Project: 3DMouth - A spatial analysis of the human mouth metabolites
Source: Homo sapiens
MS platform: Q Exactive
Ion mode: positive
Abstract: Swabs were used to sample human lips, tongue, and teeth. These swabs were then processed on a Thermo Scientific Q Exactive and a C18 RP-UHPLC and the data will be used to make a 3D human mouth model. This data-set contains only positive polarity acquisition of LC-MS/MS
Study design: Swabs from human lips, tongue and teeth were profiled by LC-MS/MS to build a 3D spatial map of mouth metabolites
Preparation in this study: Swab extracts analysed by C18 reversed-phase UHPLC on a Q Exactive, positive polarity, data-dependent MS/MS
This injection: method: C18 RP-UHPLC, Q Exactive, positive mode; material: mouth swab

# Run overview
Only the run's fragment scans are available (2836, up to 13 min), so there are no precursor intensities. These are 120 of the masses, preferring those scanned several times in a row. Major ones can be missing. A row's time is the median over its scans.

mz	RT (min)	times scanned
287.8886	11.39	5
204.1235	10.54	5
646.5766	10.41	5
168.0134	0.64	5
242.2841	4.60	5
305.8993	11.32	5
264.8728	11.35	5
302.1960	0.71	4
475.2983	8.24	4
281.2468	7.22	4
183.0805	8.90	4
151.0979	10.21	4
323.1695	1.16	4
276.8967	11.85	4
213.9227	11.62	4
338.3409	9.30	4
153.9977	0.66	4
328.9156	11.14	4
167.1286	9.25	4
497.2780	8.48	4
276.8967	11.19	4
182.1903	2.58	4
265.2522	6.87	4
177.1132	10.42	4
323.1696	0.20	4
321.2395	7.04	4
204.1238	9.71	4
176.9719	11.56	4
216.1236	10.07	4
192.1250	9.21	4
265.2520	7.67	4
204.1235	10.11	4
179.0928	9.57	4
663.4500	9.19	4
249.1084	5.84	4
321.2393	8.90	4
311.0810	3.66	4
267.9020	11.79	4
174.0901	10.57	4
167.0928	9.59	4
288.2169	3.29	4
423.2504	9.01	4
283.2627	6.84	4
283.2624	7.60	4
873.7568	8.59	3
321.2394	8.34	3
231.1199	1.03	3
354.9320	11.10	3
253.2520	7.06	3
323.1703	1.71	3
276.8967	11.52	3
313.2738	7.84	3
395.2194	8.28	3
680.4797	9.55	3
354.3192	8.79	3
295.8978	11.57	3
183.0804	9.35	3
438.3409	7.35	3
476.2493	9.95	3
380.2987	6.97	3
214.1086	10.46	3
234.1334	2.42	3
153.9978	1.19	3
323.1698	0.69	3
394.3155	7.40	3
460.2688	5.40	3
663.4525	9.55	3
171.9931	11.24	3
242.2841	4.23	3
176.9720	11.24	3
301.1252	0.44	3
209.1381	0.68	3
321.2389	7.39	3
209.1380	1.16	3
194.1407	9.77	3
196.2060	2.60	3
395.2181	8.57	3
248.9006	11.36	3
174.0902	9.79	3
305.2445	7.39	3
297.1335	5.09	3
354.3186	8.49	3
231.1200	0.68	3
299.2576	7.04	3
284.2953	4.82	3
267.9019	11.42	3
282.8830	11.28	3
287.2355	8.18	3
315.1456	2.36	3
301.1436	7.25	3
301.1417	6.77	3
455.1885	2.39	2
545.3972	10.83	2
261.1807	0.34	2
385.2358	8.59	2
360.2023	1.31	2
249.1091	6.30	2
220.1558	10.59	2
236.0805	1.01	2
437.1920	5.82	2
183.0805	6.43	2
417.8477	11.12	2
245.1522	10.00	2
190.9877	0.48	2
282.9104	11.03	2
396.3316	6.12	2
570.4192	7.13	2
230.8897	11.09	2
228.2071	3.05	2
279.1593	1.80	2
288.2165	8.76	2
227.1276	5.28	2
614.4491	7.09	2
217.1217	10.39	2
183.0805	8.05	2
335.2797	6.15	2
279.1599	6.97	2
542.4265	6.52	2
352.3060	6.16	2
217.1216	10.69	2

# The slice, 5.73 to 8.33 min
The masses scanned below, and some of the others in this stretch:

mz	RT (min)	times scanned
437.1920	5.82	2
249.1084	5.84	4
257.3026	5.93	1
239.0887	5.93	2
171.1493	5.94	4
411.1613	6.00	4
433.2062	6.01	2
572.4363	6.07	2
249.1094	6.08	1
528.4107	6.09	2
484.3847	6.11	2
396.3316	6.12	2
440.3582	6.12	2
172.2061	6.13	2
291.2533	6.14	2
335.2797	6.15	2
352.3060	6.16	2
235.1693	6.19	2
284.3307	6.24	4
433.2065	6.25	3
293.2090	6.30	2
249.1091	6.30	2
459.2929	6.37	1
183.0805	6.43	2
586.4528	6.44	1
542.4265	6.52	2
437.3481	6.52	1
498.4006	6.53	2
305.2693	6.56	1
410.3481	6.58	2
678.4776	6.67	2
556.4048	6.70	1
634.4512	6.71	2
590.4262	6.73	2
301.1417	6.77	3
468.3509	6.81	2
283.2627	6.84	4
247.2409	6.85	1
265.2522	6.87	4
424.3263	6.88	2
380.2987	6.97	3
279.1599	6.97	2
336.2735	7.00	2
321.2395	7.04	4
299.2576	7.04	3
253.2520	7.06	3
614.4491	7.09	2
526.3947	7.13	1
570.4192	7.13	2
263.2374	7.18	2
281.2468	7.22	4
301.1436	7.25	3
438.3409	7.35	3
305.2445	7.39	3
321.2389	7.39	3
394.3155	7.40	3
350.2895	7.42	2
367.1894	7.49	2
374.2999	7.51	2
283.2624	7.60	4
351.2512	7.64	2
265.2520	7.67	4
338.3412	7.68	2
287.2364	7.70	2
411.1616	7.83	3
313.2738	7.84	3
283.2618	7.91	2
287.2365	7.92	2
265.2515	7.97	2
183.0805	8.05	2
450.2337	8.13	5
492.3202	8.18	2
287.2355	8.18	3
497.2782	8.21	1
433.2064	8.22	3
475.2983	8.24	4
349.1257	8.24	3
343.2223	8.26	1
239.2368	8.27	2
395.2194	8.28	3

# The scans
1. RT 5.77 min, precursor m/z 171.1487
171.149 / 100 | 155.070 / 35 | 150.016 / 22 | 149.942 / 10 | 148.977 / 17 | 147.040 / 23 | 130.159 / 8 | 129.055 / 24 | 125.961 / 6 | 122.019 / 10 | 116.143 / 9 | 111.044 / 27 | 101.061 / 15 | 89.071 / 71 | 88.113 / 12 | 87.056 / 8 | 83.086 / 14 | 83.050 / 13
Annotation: C9H19N2O+; most likely C9H18N2O as [M+H]+. No structure assigned.

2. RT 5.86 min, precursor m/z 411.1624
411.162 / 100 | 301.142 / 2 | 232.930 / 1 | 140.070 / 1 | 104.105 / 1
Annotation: The ion is C18H28NaO9+. This ion alone may not settle the call.

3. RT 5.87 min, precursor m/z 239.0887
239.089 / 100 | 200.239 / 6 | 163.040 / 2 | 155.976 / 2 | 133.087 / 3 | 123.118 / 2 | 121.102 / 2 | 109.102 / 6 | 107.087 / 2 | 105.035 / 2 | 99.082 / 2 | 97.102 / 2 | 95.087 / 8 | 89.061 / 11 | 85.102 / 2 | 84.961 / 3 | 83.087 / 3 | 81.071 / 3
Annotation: [M+Na]+ of C10H16O5; best candidate, uncertain: Lactone G (AA-DEG), O=C1CCCCC(=O)OCCOCCO1. This ion alone may not settle the call. (p = 0.58)

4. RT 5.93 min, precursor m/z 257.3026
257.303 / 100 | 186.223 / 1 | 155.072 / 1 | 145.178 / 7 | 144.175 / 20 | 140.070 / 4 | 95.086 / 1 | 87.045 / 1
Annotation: The ion is C17H38N+. (p = 0.98) Likely class: Organonitrogen compounds. What was isolated is the M+1 isotope of that ion.

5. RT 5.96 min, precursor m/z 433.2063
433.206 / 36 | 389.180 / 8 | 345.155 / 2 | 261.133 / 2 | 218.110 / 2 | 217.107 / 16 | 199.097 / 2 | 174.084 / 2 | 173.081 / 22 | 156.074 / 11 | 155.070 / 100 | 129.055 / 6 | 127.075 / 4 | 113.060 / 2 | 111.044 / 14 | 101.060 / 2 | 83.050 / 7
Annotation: [M+H]+ of C20H32O10; best candidate, uncertain: 1,4,7,14,17,20-hexaoxacyclohexacosane-8,13,21,26-tetrone, O=C1CCCCC(=O)OCCOCCOC(=O)CCCCC(=O)OCCOCCO1. (p = 0.67). Likely class: Carboxylic acids and derivatives.
Possible structures for C20H32O10 [M+H]+ (probability): 0.67 1,4,7,14,17,20-hexaoxacyclohexacosane-8,13,21,26-tetrone, O=C1CCCCC(=O)OCCOCCOC(=O)CCCCC(=O)OCCOCCO1; 0.33 other

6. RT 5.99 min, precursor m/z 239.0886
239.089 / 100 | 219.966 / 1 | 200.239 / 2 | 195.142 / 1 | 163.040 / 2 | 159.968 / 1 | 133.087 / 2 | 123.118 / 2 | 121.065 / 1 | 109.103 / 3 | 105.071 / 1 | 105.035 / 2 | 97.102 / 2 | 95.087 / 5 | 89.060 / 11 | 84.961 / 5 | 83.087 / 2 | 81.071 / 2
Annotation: [M+Na]+ of C10H16O5; best candidate, uncertain: Lactone G (AA-DEG), O=C1CCCCC(=O)OCCOCCO1. This ion alone may not settle the call. (p = 0.58)

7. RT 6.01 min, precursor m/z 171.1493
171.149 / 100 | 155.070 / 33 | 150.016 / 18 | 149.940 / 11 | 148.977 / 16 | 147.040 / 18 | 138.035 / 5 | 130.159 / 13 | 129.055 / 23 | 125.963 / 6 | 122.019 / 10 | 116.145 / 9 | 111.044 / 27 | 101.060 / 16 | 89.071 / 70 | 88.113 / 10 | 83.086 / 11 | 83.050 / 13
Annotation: C9H19N2O+; most likely C9H18N2O as [M+H]+. No structure assigned.

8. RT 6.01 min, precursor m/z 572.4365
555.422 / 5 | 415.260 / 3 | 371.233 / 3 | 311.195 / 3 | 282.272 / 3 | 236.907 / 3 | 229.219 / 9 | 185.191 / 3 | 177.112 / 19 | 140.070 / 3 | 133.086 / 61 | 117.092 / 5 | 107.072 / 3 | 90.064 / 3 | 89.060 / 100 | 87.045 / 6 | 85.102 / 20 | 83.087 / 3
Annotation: Tentatively CCCCCCCCCCOCCOCCOCCOCCOCCOCCOCCOCCOCCO or a related isomer (C28H58O10, [M+NH4]+). (p = 0.51) Likely class: Organooxygen compounds.

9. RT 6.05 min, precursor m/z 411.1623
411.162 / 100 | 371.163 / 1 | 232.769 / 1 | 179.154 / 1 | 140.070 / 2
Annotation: The ion is C18H28NaO9+. This ion alone may not settle the call.

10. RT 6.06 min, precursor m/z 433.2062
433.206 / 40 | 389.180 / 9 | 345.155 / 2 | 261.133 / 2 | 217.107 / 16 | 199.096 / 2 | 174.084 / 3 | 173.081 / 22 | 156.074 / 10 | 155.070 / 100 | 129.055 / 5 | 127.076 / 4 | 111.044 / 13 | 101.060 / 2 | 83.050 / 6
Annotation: Fragment formulas: 389.180 C18H29O9+, 217.107 C10H17O5+, 173.081 C8H13O4+, 155.070 C8H11O3+, 111.044 C6H7O2+, 83.050 C5H7O+. [M+H]+ of C20H32O10; best candidate, uncertain: 1,4,7,14,17,20-hexaoxacyclohexacosane-8,13,21,26-tetrone, O=C1CCCCC(=O)OCCOCCOC(=O)CCCCC(=O)OCCOCCO1. (p = 0.67). Likely class: Carboxylic acids and derivatives.
Possible structures for C20H32O10 [M+H]+ (probability): 0.67 1,4,7,14,17,20-hexaoxacyclohexacosane-8,13,21,26-tetrone, O=C1CCCCC(=O)OCCOCCOC(=O)CCCCC(=O)OCCOCCO1; 0.33 other

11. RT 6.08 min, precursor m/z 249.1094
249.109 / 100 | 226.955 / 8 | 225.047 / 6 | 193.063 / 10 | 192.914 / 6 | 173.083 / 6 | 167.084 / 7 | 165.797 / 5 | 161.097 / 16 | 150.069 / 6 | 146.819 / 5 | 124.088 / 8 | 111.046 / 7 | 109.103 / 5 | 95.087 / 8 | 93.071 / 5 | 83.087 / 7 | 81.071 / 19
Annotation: Ion formula probably C12H18NaO4+. A better scan would help confirm this. (p = 0.77)

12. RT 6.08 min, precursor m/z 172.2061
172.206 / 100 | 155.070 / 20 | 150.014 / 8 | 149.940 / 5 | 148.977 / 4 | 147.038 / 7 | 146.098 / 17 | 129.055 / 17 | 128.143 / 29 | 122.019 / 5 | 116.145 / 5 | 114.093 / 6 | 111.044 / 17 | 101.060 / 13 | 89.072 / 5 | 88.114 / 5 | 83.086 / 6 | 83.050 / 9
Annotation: Ion formula probably C11H26N+. May be an in-source fragment.

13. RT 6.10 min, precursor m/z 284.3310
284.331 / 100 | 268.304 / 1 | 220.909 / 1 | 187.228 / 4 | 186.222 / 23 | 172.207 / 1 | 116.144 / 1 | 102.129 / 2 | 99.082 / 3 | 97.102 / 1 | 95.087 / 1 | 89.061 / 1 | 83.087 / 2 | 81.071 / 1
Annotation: Fragments: 186.222 C12H28N+, 116.144 C7H18N+, 102.129 C6H16N+, 83.087 C6H11+. Ion formula probably C19H42N+. (p = 0.77)

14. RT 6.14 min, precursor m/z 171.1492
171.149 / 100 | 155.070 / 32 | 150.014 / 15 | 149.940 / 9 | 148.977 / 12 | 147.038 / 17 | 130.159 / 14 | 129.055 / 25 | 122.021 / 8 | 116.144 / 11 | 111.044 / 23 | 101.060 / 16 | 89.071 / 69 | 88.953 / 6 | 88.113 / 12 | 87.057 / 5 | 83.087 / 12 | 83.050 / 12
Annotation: C9H19N2O+; most likely C9H18N2O as [M+H]+. No structure assigned.

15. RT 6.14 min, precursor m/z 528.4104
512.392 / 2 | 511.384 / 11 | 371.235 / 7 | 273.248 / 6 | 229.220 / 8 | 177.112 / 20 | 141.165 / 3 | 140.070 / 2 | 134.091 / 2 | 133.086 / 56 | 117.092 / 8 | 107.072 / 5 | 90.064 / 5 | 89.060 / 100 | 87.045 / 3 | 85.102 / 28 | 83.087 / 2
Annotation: Fragment formulas: 133.086 C6H13O3+, 89.060 C4H9O2+. Tentatively CCCCCCCCCCOCCOCCOCCOCCOCCOCCOCCOCCO or a related isomer (C26H54O9, [M+NH4]+). (p = 0.69) Likely class: Organooxygen compounds.

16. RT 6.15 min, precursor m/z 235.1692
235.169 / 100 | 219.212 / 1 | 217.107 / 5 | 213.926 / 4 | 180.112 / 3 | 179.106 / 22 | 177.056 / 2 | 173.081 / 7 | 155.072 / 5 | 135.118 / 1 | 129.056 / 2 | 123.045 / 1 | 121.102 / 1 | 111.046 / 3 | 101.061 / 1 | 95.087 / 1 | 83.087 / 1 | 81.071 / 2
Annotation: Ion formula probably C15H23O2+.

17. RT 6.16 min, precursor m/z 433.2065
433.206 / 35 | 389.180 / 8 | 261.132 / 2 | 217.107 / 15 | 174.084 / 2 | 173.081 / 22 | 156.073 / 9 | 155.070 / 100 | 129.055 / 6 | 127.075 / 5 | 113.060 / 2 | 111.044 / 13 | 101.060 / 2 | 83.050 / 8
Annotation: Fragments: 217.107 C10H17O5+, 173.081 C8H13O4+, 155.070 C8H11O3+, 111.044 C6H7O2+. [M+H]+ of C20H32O10; best candidate, uncertain: 1,4,7,14,17,20-hexaoxacyclohexacosane-8,13,21,26-tetrone, O=C1CCCCC(=O)OCCOCCOC(=O)CCCCC(=O)OCCOCCO1. (p = 0.67). Likely class: Carboxylic acids and derivatives.
Possible structures for C20H32O10 [M+H]+ (probability): 0.67 1,4,7,14,17,20-hexaoxacyclohexacosane-8,13,21,26-tetrone, O=C1CCCCC(=O)OCCOCCOC(=O)CCCCC(=O)OCCOCCO1; 0.33 other

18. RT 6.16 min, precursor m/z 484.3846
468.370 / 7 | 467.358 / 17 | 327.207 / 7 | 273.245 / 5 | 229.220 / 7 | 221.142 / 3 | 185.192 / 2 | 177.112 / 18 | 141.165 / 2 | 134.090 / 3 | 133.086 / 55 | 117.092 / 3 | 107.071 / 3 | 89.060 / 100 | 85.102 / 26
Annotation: Tentatively CCCCCCCCCCOCCOCCOCCOCCOCCOCCOCCO or a related isomer (C24H50O8, [M+NH4]+). (p = 0.66) Likely class: Organooxygen compounds.

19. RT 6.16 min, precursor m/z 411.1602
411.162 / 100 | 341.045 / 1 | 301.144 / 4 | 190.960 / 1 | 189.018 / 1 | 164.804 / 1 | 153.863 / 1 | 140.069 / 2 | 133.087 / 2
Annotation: C18H28NaO9+; most likely C18H28O9 as [M+Na]+. No structure assigned. This ion alone may not settle the call. (p = 0.74)

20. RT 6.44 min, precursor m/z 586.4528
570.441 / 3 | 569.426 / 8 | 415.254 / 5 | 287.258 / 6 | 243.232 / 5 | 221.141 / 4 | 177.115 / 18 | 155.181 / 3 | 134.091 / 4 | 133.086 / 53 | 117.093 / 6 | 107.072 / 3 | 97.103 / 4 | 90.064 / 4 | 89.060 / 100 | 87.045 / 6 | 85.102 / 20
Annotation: Assigned product ions: 133.086 C6H13O3+, 89.060 C4H9O2+. [M+NH4]+ of C29H60O10; probably CCCCCCCCCCCOCCOCCOCCOCCOCCOCCOCCOCCOCCO or a near isomer. (p = 0.70) Likely class: Organooxygen compounds.

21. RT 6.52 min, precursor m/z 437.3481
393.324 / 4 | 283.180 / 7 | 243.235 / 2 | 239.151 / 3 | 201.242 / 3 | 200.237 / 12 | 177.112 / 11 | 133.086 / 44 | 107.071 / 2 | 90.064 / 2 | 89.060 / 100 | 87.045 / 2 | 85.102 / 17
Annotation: Tentatively CCCCCCCCCCCOCCOCCOCCOCCOCCOCCO or a related isomer (C23H48O7, [M+H]+). (p = 0.57) Likely class: Organooxygen compounds.

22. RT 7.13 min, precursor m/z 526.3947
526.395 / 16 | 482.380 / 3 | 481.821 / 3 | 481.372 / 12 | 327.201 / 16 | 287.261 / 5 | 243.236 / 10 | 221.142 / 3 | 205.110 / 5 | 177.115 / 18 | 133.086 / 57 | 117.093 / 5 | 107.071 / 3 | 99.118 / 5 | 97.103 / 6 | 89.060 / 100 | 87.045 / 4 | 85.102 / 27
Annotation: Fragment formulas: 177.115 C8H17O4+, 133.086 C6H13O3+, 89.060 C4H9O2+, 85.102 C6H13+. C26H56NO9+; most likely C26H52O9 as [M+NH4]+. No structure assigned. (p = 0.81). Likely class: Carboxylic acids and derivatives.
Possible structures for C26H52O9 [M+NH4]+ (probability): 0.14 CCCCCCCCCCCOCCOCCOCCOCCOCCOCCOCCOC=O (in silico); 0.86 other

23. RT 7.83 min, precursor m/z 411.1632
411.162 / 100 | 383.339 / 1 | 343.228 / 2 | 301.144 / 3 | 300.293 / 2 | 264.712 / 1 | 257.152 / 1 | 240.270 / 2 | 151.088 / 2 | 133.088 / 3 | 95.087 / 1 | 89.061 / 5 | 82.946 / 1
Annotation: Tentatively 1,4,7,14,17-pentaoxacyclotricosane-8,13,18,23-tetrone, O=C1CCCCC(=O)OCCOC(=O)CCCCC(=O)OCCOCCO1 or a related isomer (C18H28O9, [M+Na]+). This ion alone may not settle the call. (p = 0.50)

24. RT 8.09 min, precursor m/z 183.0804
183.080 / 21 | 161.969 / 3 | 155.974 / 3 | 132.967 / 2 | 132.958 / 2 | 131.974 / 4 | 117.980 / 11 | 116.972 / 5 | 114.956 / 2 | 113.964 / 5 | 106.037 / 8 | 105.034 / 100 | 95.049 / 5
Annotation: Fragment formulas: 105.034 C7H5O+, 95.049 C6H7O+. Likely Benzophenone, O=C(c1ccccc1)c1ccccc1 (C13H10O, [M+H]+). (p = 0.78). Likely class: Benzene and substituted derivatives.
Possible structures for C13H10O [M+H]+ (probability): 0.78 Benzophenone, O=C(c1ccccc1)c1ccccc1; 0.22 other

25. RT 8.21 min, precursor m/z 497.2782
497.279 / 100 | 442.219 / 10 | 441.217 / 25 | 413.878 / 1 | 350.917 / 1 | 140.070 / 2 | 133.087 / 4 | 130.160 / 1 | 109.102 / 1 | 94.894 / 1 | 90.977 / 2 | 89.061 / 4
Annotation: [M+Na]+ of C28H43O4P; best candidate, uncertain: bis(2,4-ditert-butylphenyl) hydrogen phosphate, CC(C)(C)c1ccc(OP(=O)(O)Oc2ccc(C(C)(C)C)cc2C(C)(C)C)c(C(C)(C)C)c1. (p = 0.54) Likely class: Organic phosphoric acids and derivatives. This ion alone may not settle the call.

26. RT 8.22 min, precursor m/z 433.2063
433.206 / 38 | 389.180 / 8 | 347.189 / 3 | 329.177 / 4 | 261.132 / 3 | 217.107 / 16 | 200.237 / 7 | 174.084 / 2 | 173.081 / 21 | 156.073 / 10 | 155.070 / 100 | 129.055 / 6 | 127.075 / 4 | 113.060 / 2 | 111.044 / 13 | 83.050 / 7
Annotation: Assigned ions: 389.180 C18H29O9+, 217.107 C10H17O5+, 173.081 C8H13O4+, 155.070 C8H11O3+, 111.044 C6H7O2+, 83.050 C5H7O+. [M+H]+ of C20H32O10; best candidate, uncertain: 1,4,7,14,17,20-hexaoxacyclohexacosane-8,13,21,26-tetrone, O=C1CCCCC(=O)OCCOCCOC(=O)CCCCC(=O)OCCOCCO1. (p = 0.67). Likely class: Carboxylic acids and derivatives.
Possible structures for C20H32O10 [M+H]+ (probability): 0.67 1,4,7,14,17,20-hexaoxacyclohexacosane-8,13,21,26-tetrone, O=C1CCCCC(=O)OCCOCCOC(=O)CCCCC(=O)OCCOCCO1; 0.33 other

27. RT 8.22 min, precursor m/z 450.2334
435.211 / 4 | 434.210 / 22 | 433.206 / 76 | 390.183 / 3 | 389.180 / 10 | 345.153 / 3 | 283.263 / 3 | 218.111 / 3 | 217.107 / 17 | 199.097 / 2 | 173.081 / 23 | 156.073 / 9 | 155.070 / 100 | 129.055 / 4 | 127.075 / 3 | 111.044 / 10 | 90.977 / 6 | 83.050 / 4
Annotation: Likely 1,4,7,14,17,20-hexaoxacyclohexacosane-8,13,21,26-tetrone, O=C1CCCCC(=O)OCCOCCOC(=O)CCCCC(=O)OCCOCCO1 (C20H32O10, [M+NH4]+). (p = 0.74). Likely class: Carboxylic acids and derivatives.
Possible structures for C20H32O10 [M+NH4]+ (probability): 0.74 1,4,7,14,17,20-hexaoxacyclohexacosane-8,13,21,26-tetrone, O=C1CCCCC(=O)OCCOCCOC(=O)CCCCC(=O)OCCOCCO1; 0.26 other

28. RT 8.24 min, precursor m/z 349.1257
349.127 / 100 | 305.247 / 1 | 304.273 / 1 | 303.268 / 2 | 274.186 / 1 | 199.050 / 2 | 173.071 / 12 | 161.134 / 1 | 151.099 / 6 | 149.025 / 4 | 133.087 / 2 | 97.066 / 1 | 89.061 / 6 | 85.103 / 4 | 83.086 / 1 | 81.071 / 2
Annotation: Ion formula probably C16H22NaO7+. (p = 0.51)

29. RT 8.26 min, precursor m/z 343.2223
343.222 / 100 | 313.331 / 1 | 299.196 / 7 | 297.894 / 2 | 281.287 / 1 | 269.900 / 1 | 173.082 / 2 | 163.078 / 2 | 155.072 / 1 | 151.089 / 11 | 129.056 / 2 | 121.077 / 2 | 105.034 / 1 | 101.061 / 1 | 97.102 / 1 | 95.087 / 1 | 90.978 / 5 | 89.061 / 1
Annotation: Low-mass fragments fit 97.102 C7H13+, 95.087 C7H11+, 89.061 C4H9O2+.

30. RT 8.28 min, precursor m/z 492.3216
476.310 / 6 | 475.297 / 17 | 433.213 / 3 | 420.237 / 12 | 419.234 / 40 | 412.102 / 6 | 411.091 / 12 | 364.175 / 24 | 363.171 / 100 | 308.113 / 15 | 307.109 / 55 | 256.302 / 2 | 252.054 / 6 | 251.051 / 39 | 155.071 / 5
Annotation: Appears at about the same time as scan 25, and the two masses fit one molecule, C28H43O4P, as [M+Na]+ there and [M+NH4]+ here. [M+NH4]+ of C28H43O4P; best candidate, uncertain: bis(2,4-ditert-butylphenyl) hydrogen phosphate, CC(C)(C)c1ccc(OP(=O)(O)Oc2ccc(C(C)(C)C)cc2C(C)(C)C)c(C(C)(C)C)c1. (p = 0.63). Likely class: Organic phosphoric acids and derivatives.
Possible structures for C28H43O4P [M+NH4]+ (probability): 0.63 bis(2,4-ditert-butylphenyl) hydrogen phosphate, CC(C)(C)c1ccc(OP(=O)(O)Oc2ccc(C(C)(C)C)cc2C(C)(C)C)c(C(C)(C)C)c1; 0.04 bis(2,6-ditert-butylphenyl) hydrogen phosphate, CC(C)(C)c1cccc(C(C)(C)C)c1OP(=O)(O)Oc1c(C(C)(C)C)cccc1C(C)(C)C; 0.03 bis(3,5-ditert-butylphenyl) hydrogen phosphate, CC(C)(C)c1cc(OP(=O)(O)Oc2cc(C(C)(C)C)cc(C(C)(C)C)c2)cc(C(C)(C)C)c1; 0.30 other

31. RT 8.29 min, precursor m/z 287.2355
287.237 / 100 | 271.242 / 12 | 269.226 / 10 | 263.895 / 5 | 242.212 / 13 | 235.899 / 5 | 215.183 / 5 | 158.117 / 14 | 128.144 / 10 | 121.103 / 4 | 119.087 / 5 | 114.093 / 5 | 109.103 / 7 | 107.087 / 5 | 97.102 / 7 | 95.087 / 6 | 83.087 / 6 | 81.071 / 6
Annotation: Ion formula probably C20H31O+. (p = 0.56)

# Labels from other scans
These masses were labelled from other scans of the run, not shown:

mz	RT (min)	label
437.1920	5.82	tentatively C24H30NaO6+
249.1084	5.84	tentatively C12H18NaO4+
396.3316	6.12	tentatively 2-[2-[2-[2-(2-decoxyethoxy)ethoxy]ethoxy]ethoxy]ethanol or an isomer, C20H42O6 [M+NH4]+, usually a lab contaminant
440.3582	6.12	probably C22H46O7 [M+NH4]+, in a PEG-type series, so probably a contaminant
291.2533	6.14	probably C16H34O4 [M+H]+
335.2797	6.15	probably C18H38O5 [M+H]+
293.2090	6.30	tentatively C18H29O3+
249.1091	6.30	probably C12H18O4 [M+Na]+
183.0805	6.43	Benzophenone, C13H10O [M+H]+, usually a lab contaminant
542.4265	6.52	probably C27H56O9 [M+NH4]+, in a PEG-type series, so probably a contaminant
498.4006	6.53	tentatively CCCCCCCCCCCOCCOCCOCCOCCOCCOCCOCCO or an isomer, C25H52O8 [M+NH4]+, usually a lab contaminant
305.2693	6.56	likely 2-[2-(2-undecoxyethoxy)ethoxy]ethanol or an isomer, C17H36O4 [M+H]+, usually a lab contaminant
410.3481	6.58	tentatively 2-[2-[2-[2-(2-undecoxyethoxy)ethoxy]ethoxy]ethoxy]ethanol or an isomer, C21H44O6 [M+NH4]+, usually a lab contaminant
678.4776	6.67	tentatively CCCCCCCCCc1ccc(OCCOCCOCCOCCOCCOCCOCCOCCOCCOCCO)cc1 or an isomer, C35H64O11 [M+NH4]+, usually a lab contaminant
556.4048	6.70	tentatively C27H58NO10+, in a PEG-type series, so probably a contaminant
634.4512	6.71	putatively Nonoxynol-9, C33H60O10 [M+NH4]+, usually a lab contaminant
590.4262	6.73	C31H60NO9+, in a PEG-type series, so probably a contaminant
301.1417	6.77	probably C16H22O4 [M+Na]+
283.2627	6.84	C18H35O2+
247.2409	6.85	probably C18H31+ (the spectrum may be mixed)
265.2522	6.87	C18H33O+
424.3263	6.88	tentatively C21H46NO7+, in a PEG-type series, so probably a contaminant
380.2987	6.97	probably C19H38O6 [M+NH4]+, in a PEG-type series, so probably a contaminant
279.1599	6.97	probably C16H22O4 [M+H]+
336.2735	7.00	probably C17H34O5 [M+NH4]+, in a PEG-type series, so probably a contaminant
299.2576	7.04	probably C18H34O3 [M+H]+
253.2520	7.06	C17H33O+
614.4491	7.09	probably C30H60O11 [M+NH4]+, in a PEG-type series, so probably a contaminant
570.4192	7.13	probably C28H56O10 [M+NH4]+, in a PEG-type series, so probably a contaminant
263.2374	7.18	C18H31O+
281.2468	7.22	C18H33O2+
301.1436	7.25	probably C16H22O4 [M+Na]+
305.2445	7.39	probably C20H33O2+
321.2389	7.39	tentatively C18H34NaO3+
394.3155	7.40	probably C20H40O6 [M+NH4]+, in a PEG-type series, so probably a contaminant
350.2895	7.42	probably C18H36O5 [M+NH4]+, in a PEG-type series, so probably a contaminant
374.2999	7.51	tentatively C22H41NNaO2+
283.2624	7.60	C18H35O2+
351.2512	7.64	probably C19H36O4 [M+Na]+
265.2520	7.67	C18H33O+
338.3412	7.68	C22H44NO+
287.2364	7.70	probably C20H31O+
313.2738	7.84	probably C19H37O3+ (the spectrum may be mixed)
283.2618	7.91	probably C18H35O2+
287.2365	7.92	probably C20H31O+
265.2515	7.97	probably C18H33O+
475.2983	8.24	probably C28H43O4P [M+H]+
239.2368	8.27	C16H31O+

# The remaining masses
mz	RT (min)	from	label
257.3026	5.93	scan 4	perhaps an isotope peak of C17H38N+
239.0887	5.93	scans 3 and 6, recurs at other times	tentatively Lactone G (AA-DEG), C10H16O5 [M+Na]+, usually a lab contaminant (perhaps background, or a peak's tail)
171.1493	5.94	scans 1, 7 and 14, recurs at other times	probably C9H18N2O [M+H]+ (perhaps background, or a peak's tail)
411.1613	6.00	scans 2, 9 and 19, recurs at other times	probably C18H28O9 [M+Na]+ (perhaps background, or a peak's tail)
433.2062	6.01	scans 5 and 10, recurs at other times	tentatively 1,4,7,14,17,20-hexaoxacyclohexacosane-8,13,21,26-tetrone, C20H32O10 [M+H]+, usually a lab contaminant (perhaps background, or a peak's tail)
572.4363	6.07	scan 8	tentatively CCCCCCCCCCOCCOCCOCCOCCOCCOCCOCCOCCOCCO or an isomer, C28H58O10 [M+NH4]+, usually a lab contaminant
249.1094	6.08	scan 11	tentatively C12H18NaO4+
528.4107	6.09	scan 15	tentatively CCCCCCCCCCOCCOCCOCCOCCOCCOCCOCCOCCO or an isomer, C26H54O9 [M+NH4]+, usually a lab contaminant
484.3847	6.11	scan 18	tentatively CCCCCCCCCCOCCOCCOCCOCCOCCOCCOCCO or an isomer, C24H50O8 [M+NH4]+, usually a lab contaminant
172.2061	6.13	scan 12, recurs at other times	tentatively C11H26N+ (perhaps background, or a peak's tail)
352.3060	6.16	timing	probably [M+NH4]+ of the molecule that gives 335.2797 (C18H38O5)
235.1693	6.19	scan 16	tentatively C15H23O2+
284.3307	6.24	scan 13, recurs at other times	tentatively C19H42N+ (perhaps background, or a peak's tail)
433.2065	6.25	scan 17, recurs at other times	tentatively 1,4,7,14,17,20-hexaoxacyclohexacosane-8,13,21,26-tetrone, C20H32O10 [M+H]+, usually a lab contaminant (perhaps background, or a peak's tail)
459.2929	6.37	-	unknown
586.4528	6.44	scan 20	likely CCCCCCCCCCCOCCOCCOCCOCCOCCOCCOCCOCCOCCO or an isomer, C29H60O10 [M+NH4]+, usually a lab contaminant
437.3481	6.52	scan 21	tentatively CCCCCCCCCCCOCCOCCOCCOCCOCCOCCO or an isomer, C23H48O7 [M+H]+, usually a lab contaminant
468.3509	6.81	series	probably an ethoxylated polymer, in a series with steps of C2H4O
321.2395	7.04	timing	probably [M+Na]+ of the molecule that gives 299.2576 (C18H34O3)
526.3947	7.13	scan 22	probably C26H52O9 [M+NH4]+, in a PEG-type series, so probably a contaminant
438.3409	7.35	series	probably an ethoxylated polymer, in a series with steps of C2H4O
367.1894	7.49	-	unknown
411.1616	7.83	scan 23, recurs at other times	tentatively 1,4,7,14,17-pentaoxacyclotricosane-8,13,18,23-tetrone or an isomer, C18H28O9 [M+Na]+, usually a lab contaminant (perhaps background, or a peak's tail)
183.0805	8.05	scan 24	likely Benzophenone, C13H10O [M+H]+, usually a lab contaminant
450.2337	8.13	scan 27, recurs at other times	likely 1,4,7,14,17,20-hexaoxacyclohexacosane-8,13,21,26-tetrone, C20H32O10 [M+NH4]+, usually a lab contaminant (perhaps background, or a peak's tail)
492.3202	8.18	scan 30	tentatively bis(2,4-ditert-butylphenyl) hydrogen phosphate, C28H43O4P [M+NH4]+, usually a lab contaminant
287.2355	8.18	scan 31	tentatively C20H31O+
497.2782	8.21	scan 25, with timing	probably [M+Na]+ of the molecule that gives 492.3202 (C28H43O4P), usually a lab contaminant
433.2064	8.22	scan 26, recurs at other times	tentatively 1,4,7,14,17,20-hexaoxacyclohexacosane-8,13,21,26-tetrone, C20H32O10 [M+H]+, usually a lab contaminant (perhaps background, or a peak's tail)
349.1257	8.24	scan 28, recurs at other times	tentatively C16H22NaO7+ (perhaps background, or a peak's tail)
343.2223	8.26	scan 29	unknown
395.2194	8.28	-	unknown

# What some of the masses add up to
- At 6.15 min, 2 masses probably come from one molecule, C18H38O5: 335.2797 [M+H]+ and 352.3060 [M+NH4]+.
- At 7.04 min, 2 masses probably come from one molecule, C18H34O3: 299.2576 [M+H]+ and 321.2395 [M+Na]+.
- At 8.18 min, 2 masses probably come from one molecule, tentatively bis(2,4-ditert-butylphenyl) hydrogen phosphate (C28H43O4P), usually a lab contaminant: 492.3202 [M+NH4]+ and 497.2782 [M+Na]+.